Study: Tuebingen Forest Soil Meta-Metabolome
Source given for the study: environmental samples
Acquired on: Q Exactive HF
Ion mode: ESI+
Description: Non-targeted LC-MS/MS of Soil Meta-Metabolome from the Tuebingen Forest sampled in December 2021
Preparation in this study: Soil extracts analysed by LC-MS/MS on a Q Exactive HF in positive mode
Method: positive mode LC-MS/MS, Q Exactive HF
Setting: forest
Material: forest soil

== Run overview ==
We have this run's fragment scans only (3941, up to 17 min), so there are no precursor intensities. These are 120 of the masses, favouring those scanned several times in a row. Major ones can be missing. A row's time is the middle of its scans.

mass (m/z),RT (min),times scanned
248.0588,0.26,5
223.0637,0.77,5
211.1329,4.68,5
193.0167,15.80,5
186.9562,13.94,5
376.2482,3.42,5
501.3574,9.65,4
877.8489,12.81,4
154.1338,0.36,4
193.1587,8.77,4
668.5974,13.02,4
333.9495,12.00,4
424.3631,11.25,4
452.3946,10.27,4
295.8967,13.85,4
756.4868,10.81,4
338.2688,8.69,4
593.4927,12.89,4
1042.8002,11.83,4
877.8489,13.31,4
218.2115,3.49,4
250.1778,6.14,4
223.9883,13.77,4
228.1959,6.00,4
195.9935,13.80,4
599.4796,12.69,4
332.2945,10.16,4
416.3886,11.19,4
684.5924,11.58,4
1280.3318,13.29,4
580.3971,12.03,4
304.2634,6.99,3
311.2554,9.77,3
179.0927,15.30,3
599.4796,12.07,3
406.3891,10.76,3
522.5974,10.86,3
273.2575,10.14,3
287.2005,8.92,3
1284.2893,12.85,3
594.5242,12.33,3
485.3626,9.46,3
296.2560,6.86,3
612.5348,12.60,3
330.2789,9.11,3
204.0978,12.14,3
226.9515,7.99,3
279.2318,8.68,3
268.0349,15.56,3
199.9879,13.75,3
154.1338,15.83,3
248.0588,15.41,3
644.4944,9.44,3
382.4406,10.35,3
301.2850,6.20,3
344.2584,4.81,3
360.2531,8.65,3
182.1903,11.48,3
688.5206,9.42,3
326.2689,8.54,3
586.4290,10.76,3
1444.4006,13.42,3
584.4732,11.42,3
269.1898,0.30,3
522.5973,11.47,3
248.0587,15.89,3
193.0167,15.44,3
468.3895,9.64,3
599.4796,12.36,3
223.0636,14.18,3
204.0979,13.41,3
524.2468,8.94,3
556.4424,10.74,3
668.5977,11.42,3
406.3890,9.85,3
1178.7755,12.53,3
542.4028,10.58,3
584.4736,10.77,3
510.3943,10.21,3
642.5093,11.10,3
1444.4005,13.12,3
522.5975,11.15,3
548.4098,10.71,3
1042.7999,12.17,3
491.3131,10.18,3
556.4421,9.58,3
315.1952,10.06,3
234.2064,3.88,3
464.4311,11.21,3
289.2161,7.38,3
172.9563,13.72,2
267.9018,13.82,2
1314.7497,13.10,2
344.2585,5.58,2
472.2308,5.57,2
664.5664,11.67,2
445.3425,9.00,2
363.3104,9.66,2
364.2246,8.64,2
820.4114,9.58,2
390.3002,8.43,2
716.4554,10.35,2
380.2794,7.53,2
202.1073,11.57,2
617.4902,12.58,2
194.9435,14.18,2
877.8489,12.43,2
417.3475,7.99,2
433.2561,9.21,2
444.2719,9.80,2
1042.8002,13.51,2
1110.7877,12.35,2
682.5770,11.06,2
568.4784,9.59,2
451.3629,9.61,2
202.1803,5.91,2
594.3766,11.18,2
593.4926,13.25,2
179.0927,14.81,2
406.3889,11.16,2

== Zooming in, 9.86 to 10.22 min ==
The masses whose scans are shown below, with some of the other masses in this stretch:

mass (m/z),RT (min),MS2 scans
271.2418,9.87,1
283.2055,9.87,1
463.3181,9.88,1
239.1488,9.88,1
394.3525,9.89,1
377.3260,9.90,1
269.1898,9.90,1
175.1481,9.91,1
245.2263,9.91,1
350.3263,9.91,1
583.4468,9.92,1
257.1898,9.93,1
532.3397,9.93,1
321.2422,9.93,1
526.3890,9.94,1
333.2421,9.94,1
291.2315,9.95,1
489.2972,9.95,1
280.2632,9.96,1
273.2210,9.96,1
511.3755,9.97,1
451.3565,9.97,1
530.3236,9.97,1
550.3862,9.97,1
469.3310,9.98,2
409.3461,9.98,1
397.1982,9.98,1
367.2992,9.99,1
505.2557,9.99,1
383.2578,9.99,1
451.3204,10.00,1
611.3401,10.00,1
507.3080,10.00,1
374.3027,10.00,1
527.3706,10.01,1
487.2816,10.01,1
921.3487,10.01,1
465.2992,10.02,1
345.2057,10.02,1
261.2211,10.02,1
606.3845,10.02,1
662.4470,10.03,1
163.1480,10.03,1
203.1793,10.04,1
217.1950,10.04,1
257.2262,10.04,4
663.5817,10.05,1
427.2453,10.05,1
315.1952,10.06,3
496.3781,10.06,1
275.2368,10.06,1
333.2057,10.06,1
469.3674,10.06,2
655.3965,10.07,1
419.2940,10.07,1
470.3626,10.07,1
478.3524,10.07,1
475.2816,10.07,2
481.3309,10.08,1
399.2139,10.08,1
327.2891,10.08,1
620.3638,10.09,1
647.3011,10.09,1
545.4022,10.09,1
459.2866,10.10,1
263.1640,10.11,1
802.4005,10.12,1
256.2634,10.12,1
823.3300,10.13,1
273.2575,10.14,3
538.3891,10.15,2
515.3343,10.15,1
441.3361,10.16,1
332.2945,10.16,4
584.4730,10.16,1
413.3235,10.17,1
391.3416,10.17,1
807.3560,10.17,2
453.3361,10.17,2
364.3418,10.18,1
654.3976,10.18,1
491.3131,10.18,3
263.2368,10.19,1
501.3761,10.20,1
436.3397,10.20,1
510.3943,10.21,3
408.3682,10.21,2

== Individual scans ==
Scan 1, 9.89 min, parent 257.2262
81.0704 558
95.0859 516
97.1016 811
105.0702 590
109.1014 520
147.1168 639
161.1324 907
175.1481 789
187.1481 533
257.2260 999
The ion is C19H29+.
Peak assignments:
  81.0704: C6H9+
  95.0859: C7H11+
  97.1016: C7H13+
  105.0702: C8H9+
  109.1014: C8H13+
  147.1168: C11H15+
  161.1324: C12H17+ (loss of C7H12)
  175.1481: C13H19+ (loss of C6H10)
  187.1481: C14H19+ (loss of C5H10)
  257.2260: precursor

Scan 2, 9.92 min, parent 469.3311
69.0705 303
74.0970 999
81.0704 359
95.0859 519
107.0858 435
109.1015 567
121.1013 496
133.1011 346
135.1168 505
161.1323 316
Ion C30H45O4+, likely [M+H]+ of C30H44O4; structure open.
Peak assignments:
  69.0705: C5H9+
  81.0704: C6H9+
  95.0859: C7H11+
  107.0858: C8H11+
  109.1015: C8H13+
  121.1013: C9H13+
  133.1011: C10H13+
  135.1168: C10H15+
  161.1323: C12H17+

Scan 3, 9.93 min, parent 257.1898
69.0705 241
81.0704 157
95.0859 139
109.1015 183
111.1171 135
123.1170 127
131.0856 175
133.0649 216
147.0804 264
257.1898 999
The ion is C18H25O+.
Peak assignments:
  69.0705: C5H9+
  81.0704: C6H9+
  95.0859: C7H11+
  109.1015: C8H13+
  111.1171: C8H15+
  123.1170: C9H15+
  131.0856: C10H11+
  133.0649: C9H9O+
  147.0804: C10H11O+
  257.1898: precursor

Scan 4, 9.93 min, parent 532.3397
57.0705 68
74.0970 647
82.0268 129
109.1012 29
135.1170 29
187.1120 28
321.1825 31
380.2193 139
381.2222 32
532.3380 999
Tentative composition C32H47NNaO4+. Another ion of the same compound would help confirm this.
Peak assignments:
  57.0705: C4H9+
  74.0970: C4H12N+
  82.0268: C2H5NNaO+
  109.1012: C8H13+
  135.1170: C10H15+
  187.1120: C13H15O+
  321.1825: C20H26NaO2+
  380.2193: C22H31NNaO3+
  532.3380: precursor

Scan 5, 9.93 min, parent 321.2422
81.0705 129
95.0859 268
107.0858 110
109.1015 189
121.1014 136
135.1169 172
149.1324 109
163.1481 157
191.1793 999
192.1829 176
Ion C20H33O3+, likely [M+H]+ of C20H32O3; structure open.
Peak assignments:
  81.0705: C6H9+
  95.0859: C7H11+
  107.0858: C8H11+
  109.1015: C8H13+
  121.1014: C9H13+
  135.1169: C10H15+
  149.1324: C11H17+
  163.1481: C12H19+
  191.1793: C14H23+

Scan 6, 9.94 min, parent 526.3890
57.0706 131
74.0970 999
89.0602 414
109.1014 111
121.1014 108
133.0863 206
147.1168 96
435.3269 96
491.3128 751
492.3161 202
Tentative composition C33H52NO4+.
Peak assignments:
  57.0706: C4H9+
  109.1014: C8H13+
  121.1014: C9H13+
  147.1168: C11H15+
  435.3269: C30H43O2+ (loss of C3H9NO2)

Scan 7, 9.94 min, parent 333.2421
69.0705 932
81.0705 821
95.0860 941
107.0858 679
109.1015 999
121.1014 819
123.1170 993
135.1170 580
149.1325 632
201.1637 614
The ion is C21H33O3+.
Peak assignments:
  69.0705: C5H9+
  81.0705: C6H9+
  95.0860: C7H11+
  107.0858: C8H11+
  109.1015: C8H13+
  121.1014: C9H13+
  123.1170: C9H15+
  135.1170: C10H15+
  149.1325: C11H17+
  201.1637: C15H21+

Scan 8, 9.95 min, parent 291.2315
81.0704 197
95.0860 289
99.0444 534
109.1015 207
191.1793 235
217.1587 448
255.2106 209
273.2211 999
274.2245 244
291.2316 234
Ion C19H31O2+, likely [M+H]+ of C19H30O2; structure open.
Peak assignments:
  81.0704: C6H9+
  95.0860: C7H11+
  99.0444: C5H7O2+
  109.1015: C8H13+
  191.1793: C14H23+
  217.1587: C15H21O+ (loss of C4H10O)
  255.2106: C19H27+ (loss of 2 H2O)
  273.2211: C19H29O+ (loss of H2O)
  291.2316: precursor

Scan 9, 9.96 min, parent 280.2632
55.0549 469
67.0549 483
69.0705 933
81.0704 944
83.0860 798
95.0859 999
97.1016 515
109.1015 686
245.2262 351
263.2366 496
A weak lead: FA 18:2 amide, C18H33NO, [M+H]+.
Peak assignments:
  55.0549: C4H7+
  67.0549: C5H7+
  69.0705: C5H9+
  81.0704: C6H9+
  83.0860: C6H11+
  95.0859: C7H11+
  97.1016: C7H13+
  109.1015: C8H13+
  245.2262: C18H29+ (loss of H2O + NH3)
  263.2366: C18H31O+ (loss of NH3)

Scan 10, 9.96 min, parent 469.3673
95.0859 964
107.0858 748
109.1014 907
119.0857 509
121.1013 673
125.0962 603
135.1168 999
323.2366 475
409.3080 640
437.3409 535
The ion is C31H49O3+.
Peak assignments:
  95.0859: C7H11+
  107.0858: C8H11+
  109.1014: C8H13+
  119.0857: C9H11+
  121.1013: C9H13+
  125.0962: C8H13O+
  135.1168: C10H15+
  323.2366: C23H31O+
  437.3409: C30H45O2+ (loss of CH4O)

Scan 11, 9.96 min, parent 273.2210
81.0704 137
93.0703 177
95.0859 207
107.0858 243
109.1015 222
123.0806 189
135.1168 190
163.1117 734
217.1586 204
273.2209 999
Elutes with scan 8, and together they fit one molecule, C19H30O2, as [M+H]+ there and [M+H-H2O]+ here. The ion is then C19H29O+.
Peak assignments:
  81.0704: C6H9+
  93.0703: C7H9+
  95.0859: C7H11+
  107.0858: C8H11+
  109.1015: C8H13+
  123.0806: C8H11O+
  135.1168: C10H15+
  163.1117: C11H15O+
  217.1586: C15H21O+ (loss of C4H8)
  273.2209: precursor

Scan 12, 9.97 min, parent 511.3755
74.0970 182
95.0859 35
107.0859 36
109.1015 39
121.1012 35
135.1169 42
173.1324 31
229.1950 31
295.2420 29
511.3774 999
Small ions: 173.1324 C13H17+, 135.1169 C10H15+, 121.1012 C9H13+, 109.1015 C8H13+, 107.0859 C8H11+, 95.0859 C7H11+.

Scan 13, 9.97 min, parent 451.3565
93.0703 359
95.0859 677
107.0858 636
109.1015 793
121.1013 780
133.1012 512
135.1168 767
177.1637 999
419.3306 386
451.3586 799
The ion is C31H47O2+. Class: Prenol lipids.
Peak assignments:
  93.0703: C7H9+
  95.0859: C7H11+
  107.0858: C8H11+
  109.1015: C8H13+
  121.1013: C9H13+
  133.1012: C10H13+
  135.1168: C10H15+
  177.1637: C13H21+
  419.3306: C30H43O+ (loss of CH4O)
  451.3586: precursor

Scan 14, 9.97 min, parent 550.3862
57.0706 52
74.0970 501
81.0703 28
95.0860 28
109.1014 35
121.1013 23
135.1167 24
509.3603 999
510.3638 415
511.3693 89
Tentative composition C33H53NNaO4+. Another ion of the same compound would help confirm this.
Peak assignments:
  57.0706: C4H9+
  74.0970: C4H12N+
  509.3603: C31H50NaO4+ (loss of C2H3N)

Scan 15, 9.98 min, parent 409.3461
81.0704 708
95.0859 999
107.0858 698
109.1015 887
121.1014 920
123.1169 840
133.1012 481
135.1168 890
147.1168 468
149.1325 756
The ion is C29H45O+.
Peak assignments:
  81.0704: C6H9+
  95.0859: C7H11+
  107.0858: C8H11+
  109.1015: C8H13+
  121.1014: C9H13+
  123.1169: C9H15+
  133.1012: C10H13+
  135.1168: C10H15+
  147.1168: C11H15+
  149.1325: C11H17+

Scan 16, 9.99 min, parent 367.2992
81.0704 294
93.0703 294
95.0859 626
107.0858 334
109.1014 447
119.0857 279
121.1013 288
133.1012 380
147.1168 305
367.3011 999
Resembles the [M+H-H2O]+ spectrum of 24-oxocholesterol (LMST01010133) (CC(C)C(=O)CCC(C)C1CCC2C3CC=C4CC(O)CCC4(C)C3CCC12C, m/z 383.3308); the precursor differs by -CH4. That gives C26H39O+. The link is tentative.
Peak assignments:
  81.0704: C6H9+
  93.0703: C7H9+
  95.0859: C7H11+
  107.0858: C8H11+
  109.1014: C8H13+
  119.0857: C9H11+
  121.1013: C9H13+
  133.1012: C10H13+
  147.1168: C11H15+
  367.3011: precursor

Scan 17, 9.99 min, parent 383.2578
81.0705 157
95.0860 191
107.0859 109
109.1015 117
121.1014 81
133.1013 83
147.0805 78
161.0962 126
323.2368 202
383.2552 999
Mass differences fit C2H4O2 to 323.2368. Small ions: 133.1013 C10H13+, 121.1014 C9H13+, 109.1015 C8H13+, 107.0859 C8H11+, 95.0860 C7H11+.

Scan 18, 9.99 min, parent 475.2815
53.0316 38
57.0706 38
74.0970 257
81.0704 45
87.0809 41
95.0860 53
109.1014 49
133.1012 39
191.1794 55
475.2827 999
Small ions: 133.1012 C10H13+, 109.1014 C8H13+, 95.0860 C7H11+, 87.0809 C5H11O+, 81.0704 C6H9+.

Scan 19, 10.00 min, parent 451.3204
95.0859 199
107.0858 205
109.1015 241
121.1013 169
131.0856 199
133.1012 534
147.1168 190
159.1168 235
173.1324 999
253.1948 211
Appears at about the same time as scan 2, and together they fit one molecule, C30H44O4, as [M+H]+ there and [M+H-H2O]+ here. The ion is then C30H43O3+.
Peak assignments:
  95.0859: C7H11+
  107.0858: C8H11+
  109.1015: C8H13+
  121.1013: C9H13+
  131.0856: C10H11+
  133.1012: C10H13+
  147.1168: C11H15+
  159.1168: C12H15+
  173.1324: C13H17+
  253.1948: C19H25+

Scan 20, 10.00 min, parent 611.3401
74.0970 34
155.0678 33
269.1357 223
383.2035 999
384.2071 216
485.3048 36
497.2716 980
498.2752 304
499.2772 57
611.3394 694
Ion C30H52NaO11+, likely [M+Na]+ of C30H52O11; structure open. Class: Peptidomimetics.
Peak assignments:
  269.1357: C12H22NaO5+
  383.2035: C18H32NaO7+
  497.2716: C24H42NaO9+
  611.3394: precursor
Possible structures for C30H52O11 [M+Na]+ (probability):
  CCC(C)C(O)C(=O)OC(C(=O)OC(C(=O)OC(C(=O)OC(C(=O)O)C(C)CC)C(C)CC)C(C)CC)C(C)CC (in silico) (15%)
  something else (85%)

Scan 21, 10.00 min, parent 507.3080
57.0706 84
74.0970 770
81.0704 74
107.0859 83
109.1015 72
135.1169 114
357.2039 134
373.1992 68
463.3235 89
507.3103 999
Small ions: 135.1169 C10H15+, 109.1015 C8H13+, 107.0859 C8H11+, 81.0704 C6H9+.

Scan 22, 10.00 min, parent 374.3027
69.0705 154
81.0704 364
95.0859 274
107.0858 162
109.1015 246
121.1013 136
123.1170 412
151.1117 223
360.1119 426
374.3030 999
The ion is C22H41NNaO2+. Another ion of the same compound would help confirm this.
Peak assignments:
  69.0705: C5H9+
  81.0704: C6H9+
  95.0859: C7H11+
  107.0858: C8H11+
  109.1015: C8H13+
  121.1013: C9H13+
  123.1170: C9H15+
  151.1117: C10H15O+
  374.3030: precursor

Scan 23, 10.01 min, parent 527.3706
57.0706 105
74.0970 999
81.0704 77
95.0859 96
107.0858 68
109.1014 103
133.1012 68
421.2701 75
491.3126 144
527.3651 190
Small ions: 133.1012 C10H13+, 109.1014 C8H13+, 107.0858 C8H11+, 95.0859 C7H11+, 81.0704 C6H9+.

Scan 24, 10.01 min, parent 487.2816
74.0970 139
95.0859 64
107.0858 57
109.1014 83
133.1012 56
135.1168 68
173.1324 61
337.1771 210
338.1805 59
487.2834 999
Small ions: 173.1324 C13H17+, 135.1168 C10H15+, 133.1012 C10H13+, 109.1014 C8H13+, 107.0858 C8H11+, 95.0859 C7H11+.

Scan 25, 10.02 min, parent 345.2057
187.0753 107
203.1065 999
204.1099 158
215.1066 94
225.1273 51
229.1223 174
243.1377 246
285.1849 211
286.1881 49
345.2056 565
Ion C21H29O4+, likely [M+H]+ of C21H28O4; structure open. Class: Prenol lipids.
Peak assignments:
  187.0753: C12H11O2+
  203.1065: C13H15O2+
  215.1066: C14H15O2+
  225.1273: C16H17O+
  229.1223: C15H17O2+
  243.1377: C16H19O2+
  285.1849: C19H25O2+ (loss of C2H4O2)
  345.2056: precursor

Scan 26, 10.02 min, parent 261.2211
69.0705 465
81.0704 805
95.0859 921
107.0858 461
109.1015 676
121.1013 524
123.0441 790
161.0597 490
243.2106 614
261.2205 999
The ion is C18H29O+.
Peak assignments:
  69.0705: C5H9+
  81.0704: C6H9+
  95.0859: C7H11+
  107.0858: C8H11+
  109.1015: C8H13+
  121.1013: C9H13+
  243.2106: C18H27+ (loss of H2O)
  261.2205: precursor

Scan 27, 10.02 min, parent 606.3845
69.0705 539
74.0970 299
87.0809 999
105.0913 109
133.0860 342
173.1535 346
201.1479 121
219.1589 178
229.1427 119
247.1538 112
Appears at about the same time as scan 20, and together they fit one molecule, C30H52O11, as [M+Na]+ there and [M+NH4]+ here. That would make the ion C30H56NO11+.
Peak assignments:
  69.0705: C5H9+
  87.0809: C5H11O+
  105.0913: C5H13O2+
  133.0860: C6H13O3+
  173.1535: C10H21O2+
  201.1479: C11H21O3+
  219.1589: C11H23O4+
  229.1427: C12H21O4+
  247.1538: C12H23O5+

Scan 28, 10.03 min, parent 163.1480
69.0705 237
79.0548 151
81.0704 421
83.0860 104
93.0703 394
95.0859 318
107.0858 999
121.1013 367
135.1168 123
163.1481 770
The ion is C12H19+.
Peak assignments:
  69.0705: C5H9+ (loss of C7H10)
  79.0548: C6H7+ (loss of C6H12)
  81.0704: C6H9+ (loss of C6H10)
  83.0860: C6H11+ (loss of C6H8)
  93.0703: C7H9+ (loss of C5H10)
  95.0859: C7H11+ (loss of C5H8)
  107.0858: C8H11+ (loss of C4H8)
  121.1013: C9H13+ (loss of C3H6)
  135.1168: C10H15+ (loss of C2H4)
  163.1481: precursor

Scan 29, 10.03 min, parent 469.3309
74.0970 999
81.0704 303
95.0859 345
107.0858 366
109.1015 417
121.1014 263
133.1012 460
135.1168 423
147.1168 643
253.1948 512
The ion is C30H45O4+.
Peak assignments:
  81.0704: C6H9+
  95.0859: C7H11+
  107.0858: C8H11+
  109.1015: C8H13+
  121.1014: C9H13+
  133.1012: C10H13+
  135.1168: C10H15+
  147.1168: C11H15+
  253.1948: C19H25+

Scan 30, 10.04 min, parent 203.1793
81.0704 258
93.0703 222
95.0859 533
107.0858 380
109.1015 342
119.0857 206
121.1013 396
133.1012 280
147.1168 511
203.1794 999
The ion is C15H23+.
Peak assignments:
  81.0704: C6H9+
  93.0703: C7H9+
  95.0859: C7H11+
  107.0858: C8H11+ (loss of C7H12)
  109.1015: C8H13+ (loss of C7H10)
  119.0857: C9H11+ (loss of C6H12)
  121.1013: C9H13+ (loss of C6H10)
  133.1012: C10H13+ (loss of C5H10)
  147.1168: C11H15+ (loss of C4H8)
  203.1794: precursor

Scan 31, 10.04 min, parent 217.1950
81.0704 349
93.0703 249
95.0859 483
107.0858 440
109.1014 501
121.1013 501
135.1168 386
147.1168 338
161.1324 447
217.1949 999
The ion is C16H25+.
Peak assignments:
  81.0704: C6H9+
  93.0703: C7H9+
  95.0859: C7H11+
  107.0858: C8H11+
  109.1014: C8H13+
  121.1013: C9H13+ (loss of C7H12)
  135.1168: C10H15+ (loss of C6H10)
  147.1168: C11H15+ (loss of C5H10)
  161.1324: C12H17+ (loss of C4H8)
  217.1949: precursor

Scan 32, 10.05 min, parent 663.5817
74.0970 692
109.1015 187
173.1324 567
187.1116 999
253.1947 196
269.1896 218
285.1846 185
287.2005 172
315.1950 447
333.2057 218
Small ions: 173.1324 C13H17+, 109.1015 C8H13+.

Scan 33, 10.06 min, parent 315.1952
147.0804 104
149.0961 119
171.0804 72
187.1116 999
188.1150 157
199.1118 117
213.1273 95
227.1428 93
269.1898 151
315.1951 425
Formula C20H26O3, ion [M+H]+. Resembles 1,4a-dimethyl-9-oxo-7-propan-2-yl-3,4,10,10a-tetrahydro-2H-phenanthrene-1-carboxylic acid (CC(C)c1ccc2c(c1)C(=O)CC1C(C)(C(=O)O)CCCC21C) but not peak for peak; possibly an isomer.
Peak assignments:
  147.0804: C10H11O+
  149.0961: C10H13O+
  171.0804: C12H11O+
  187.1116: C13H15O+
  199.1118: C14H15O+
  213.1273: C15H17O+
  227.1428: C16H19O+ (loss of C4H8O2)
  269.1898: C19H25O+ (loss of CH2O2)
  315.1951: precursor

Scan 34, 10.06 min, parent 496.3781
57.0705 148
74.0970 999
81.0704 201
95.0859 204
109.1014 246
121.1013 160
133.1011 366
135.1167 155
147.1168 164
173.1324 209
The ion is C32H50NO3+.
Peak assignments:
  57.0705: C4H9+
  74.0970: C4H12N+
  81.0704: C6H9+
  95.0859: C7H11+
  109.1014: C8H13+
  121.1013: C9H13+
  133.1011: C10H13+
  135.1167: C10H15+
  147.1168: C11H15+
  173.1324: C13H17+

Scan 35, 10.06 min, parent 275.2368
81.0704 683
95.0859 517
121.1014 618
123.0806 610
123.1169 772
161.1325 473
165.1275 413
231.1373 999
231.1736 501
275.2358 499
Ion C19H31O+, likely [M+H]+ of C19H30O; structure open.
Peak assignments:
  81.0704: C6H9+
  95.0859: C7H11+
  121.1014: C9H13+
  123.0806: C8H11O+
  123.1169: C9H15+
  161.1325: C12H17+
  165.1275: C11H17O+
  275.2358: precursor
Possible structures for C19H30O [M+H]+ (probability):
  CC(C=CC1=C(C)CCCC1(C)C)=CC=CC(C)CO (8%)
  Androstenol, CC12C=CCC1C1CCC3CC(O)CCC3(C)C1CC2 (6%)
  something else (86%)

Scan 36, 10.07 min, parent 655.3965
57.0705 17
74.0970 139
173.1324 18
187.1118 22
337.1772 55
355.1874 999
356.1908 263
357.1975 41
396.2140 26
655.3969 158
Ion C40H56NaO6+, likely [M+Na]+ of C40H56O6; structure open. Class: Prenol lipids.
Peak assignments:
  337.1772: C20H26NaO3+
  355.1874: C20H28NaO4+
  655.3969: precursor

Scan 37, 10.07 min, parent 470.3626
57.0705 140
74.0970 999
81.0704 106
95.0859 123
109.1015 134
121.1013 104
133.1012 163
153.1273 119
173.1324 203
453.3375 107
The ion is C30H48NO3+.
Peak assignments:
  57.0705: C4H9+
  74.0970: C4H12N+
  81.0704: C6H9+
  95.0859: C7H11+
  109.1015: C8H13+
  121.1013: C9H13+
  133.1012: C10H13+
  153.1273: C10H17O+
  173.1324: C13H17+
  453.3375: C30H45O3+ (loss of NH3)

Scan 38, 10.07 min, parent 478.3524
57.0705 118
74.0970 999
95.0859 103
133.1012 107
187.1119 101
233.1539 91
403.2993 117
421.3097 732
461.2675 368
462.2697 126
The ion is C28H48NO5+.
Peak assignments:
  57.0705: C4H9+
  95.0859: C7H11+
  133.1012: C10H13+
  187.1119: C13H15O+
  233.1539: C15H21O2+

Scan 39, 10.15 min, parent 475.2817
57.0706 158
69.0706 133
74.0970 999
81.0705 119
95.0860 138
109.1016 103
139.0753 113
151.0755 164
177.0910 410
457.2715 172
Mass differences fit H2O to 457.2715. Small ions: 151.0755 C9H11O2+, 109.1016 C8H13+, 95.0860 C7H11+.

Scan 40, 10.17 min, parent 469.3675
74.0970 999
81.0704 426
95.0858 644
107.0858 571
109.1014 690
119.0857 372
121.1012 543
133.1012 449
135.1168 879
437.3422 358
The ion is C31H49O3+.
Peak assignments:
  81.0704: C6H9+
  95.0858: C7H11+
  107.0858: C8H11+
  109.1014: C8H13+
  119.0857: C9H11+
  121.1012: C9H13+
  133.1012: C10H13+
  135.1168: C10H15+
  437.3422: C30H45O2+ (loss of CH4O)

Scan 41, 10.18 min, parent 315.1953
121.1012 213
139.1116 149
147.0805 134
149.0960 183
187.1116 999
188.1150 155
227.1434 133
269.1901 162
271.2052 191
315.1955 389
[M+H]+ of C20H26O3; probably CC(C)c1ccc2c(c1)C(=O)CC1C(C)(C(=O)O)CCCC21C or a near isomer.
Peak assignments:
  121.1012: C9H13+
  139.1116: C9H15O+
  147.0805: C10H11O+
  149.0960: C10H13O+
  187.1116: C13H15O+
  227.1434: C16H19O+ (loss of C4H8O2)
  269.1901: C19H25O+ (loss of CH2O2)
  271.2052: C19H27O+ (loss of CO2)
  315.1955: precursor
Possible structures for C20H26O3 [M+H]+ (probability):
  CC(C)c1ccc2c(c1)C(=O)CC1C(C)(C(=O)O)CCCC21C (29%)
  CC(C)c1ccc2c(c1)C(=O)CC1C(C)(OC=O)CCCC21C (12%)
  12-Oxograndiflorenic acid, C=C1CC23CCC4C(C)(C(=O)O)CCCC4(C)C2=CC(=O)C1C3 (7%)
  CC(C)c1ccc2c(c1)C(=O)CC1(C)C(C(=O)O)CCCC21C (4%)
  CC(C)c1ccc2c(c1)C(=O)CC1C(C)(C)CCCC21C(=O)O (3%)
  something else (45%)

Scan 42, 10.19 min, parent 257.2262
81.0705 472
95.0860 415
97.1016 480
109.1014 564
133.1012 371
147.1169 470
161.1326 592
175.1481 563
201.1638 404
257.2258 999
The ion is C19H29+.
Peak assignments:
  81.0705: C6H9+
  95.0860: C7H11+
  97.1016: C7H13+
  109.1014: C8H13+
  133.1012: C10H13+
  147.1169: C11H15+
  161.1326: C12H17+ (loss of C7H12)
  175.1481: C13H19+ (loss of C6H10)
  201.1638: C15H21+ (loss of C4H8)
  257.2258: precursor

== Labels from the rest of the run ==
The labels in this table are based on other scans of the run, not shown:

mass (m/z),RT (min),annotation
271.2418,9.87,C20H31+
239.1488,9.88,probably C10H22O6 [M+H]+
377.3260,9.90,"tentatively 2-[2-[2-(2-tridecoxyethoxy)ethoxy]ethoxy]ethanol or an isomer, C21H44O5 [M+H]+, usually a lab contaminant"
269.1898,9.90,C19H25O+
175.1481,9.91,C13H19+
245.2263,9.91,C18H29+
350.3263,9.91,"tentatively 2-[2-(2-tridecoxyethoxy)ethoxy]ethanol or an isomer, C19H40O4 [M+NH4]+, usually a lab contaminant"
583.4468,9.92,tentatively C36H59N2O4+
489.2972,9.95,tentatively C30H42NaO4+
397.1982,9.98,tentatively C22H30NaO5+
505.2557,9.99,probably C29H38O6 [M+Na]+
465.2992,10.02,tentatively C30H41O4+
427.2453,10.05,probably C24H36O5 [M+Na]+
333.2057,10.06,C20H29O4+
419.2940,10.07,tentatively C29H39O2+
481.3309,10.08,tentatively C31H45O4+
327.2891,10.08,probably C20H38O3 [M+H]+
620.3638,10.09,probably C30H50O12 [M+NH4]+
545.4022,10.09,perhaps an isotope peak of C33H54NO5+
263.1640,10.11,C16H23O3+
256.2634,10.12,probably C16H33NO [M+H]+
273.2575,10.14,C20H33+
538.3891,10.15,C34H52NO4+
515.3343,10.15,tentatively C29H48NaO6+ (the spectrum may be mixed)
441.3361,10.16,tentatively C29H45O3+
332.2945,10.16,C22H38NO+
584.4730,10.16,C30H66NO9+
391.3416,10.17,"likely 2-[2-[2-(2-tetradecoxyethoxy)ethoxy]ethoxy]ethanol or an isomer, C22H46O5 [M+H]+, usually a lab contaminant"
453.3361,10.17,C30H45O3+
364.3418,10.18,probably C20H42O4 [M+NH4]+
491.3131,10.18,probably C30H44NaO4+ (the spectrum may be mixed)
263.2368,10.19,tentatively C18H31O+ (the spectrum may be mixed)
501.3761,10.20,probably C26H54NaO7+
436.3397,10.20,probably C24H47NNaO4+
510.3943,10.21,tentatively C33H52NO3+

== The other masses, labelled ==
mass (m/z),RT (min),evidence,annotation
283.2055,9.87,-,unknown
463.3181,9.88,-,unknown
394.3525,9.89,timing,"probably [M+NH4]+ of the molecule that gives 377.3260 (C21H44O5), usually a lab contaminant"
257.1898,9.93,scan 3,C18H25O+
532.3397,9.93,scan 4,tentatively C32H47NNaO4+
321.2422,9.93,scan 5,probably C20H32O3 [M+H]+
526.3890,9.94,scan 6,tentatively C33H52NO4+
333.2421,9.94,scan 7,C21H33O3+
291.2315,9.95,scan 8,probably C19H30O2 [M+H]+
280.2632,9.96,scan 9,"tentatively FA 18:2 amide, C18H33NO [M+H]+"
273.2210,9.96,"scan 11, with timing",probably [M+H-H2O]+ of the molecule that gives 291.2315 (C19H30O2)
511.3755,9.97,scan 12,unknown
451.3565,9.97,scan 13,C31H47O2+
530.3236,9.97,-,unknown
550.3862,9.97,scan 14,tentatively C33H53NNaO4+
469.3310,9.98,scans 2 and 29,probably C30H44O4 [M+H]+
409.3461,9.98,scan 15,C29H45O+
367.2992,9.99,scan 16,C26H39O+
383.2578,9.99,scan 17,unknown
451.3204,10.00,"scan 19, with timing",probably [M+H-H2O]+ of the molecule that gives 469.3310 (C30H44O4)
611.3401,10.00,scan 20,probably C30H52O11 [M+Na]+
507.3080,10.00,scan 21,unknown
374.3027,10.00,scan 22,probably C22H41NNaO2+
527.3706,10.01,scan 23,unknown
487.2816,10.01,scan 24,unknown
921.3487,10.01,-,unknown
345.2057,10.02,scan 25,probably C21H28O4 [M+H]+
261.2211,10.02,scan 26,C18H29O+
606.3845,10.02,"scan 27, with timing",probably [M+NH4]+ of the molecule that gives 611.3401 (C30H52O11)
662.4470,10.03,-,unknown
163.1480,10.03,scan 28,C12H19+
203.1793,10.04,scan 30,C15H23+
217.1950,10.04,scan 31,C16H25+
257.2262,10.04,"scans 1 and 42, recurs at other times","C19H29+ (perhaps background, or a peak's tail)"
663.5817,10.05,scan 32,unknown
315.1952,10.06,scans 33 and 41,"likely CC(C)c1ccc2c(c1)C(=O)CC1C(C)(C(=O)O)CCCC21C or an isomer, C20H26O3 [M+H]+"
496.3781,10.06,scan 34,C32H50NO3+
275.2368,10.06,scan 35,probably C19H30O [M+H]+
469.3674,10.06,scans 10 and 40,C31H49O3+
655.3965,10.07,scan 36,probably C40H56O6 [M+Na]+
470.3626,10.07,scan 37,C30H48NO3+
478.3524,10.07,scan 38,C28H48NO5+
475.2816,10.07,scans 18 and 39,unknown
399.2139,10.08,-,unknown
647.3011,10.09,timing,probably [M+2Na-H]+ of the molecule that gives 620.3638 (C30H50O12)
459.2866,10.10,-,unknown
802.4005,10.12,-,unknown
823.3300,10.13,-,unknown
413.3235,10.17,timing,"probably [M+Na]+ of the molecule that gives 391.3416 (C22H46O5), usually a lab contaminant"
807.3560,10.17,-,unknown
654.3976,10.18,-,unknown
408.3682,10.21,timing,"probably [M+NH4]+ of the molecule that gives 391.3416 (C22H46O5), usually a lab contaminant"

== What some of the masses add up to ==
- At 9.90 min, 2 masses probably come from one molecule, tentatively 2-[2-[2-(2-tridecoxyethoxy)ethoxy]ethoxy]ethanol or an isomer (C21H44O5), usually a lab contaminant: 377.3260 [M+H]+ and 394.3525 [M+NH4]+.
- At 9.95 min, 2 masses probably come from one molecule, C19H30O2: 291.2315 [M+H]+ and 273.2210 [M+H-H2O]+.
- At 9.98 min, 2 masses probably come from one molecule, C30H44O4: 469.3310 [M+H]+ and 451.3204 [M+H-H2O]+.
- At 10.00 min, 2 masses probably come from one molecule, C30H52O11: 611.3401 [M+Na]+ and 606.3845 [M+NH4]+.
- At 10.09 min, 2 masses probably come from one molecule, C30H50O12: 620.3638 [M+NH4]+ and 647.3011 [M+2Na-H]+.
- At 10.17 min, 3 masses probably come from one molecule, likely 2-[2-[2-(2-tetradecoxyethoxy)ethoxy]ethoxy]ethanol or an isomer (C22H46O5), usually a lab contaminant: 391.3416 [M+H]+, 413.3235 [M+Na]+ and 408.3682 [M+NH4]+.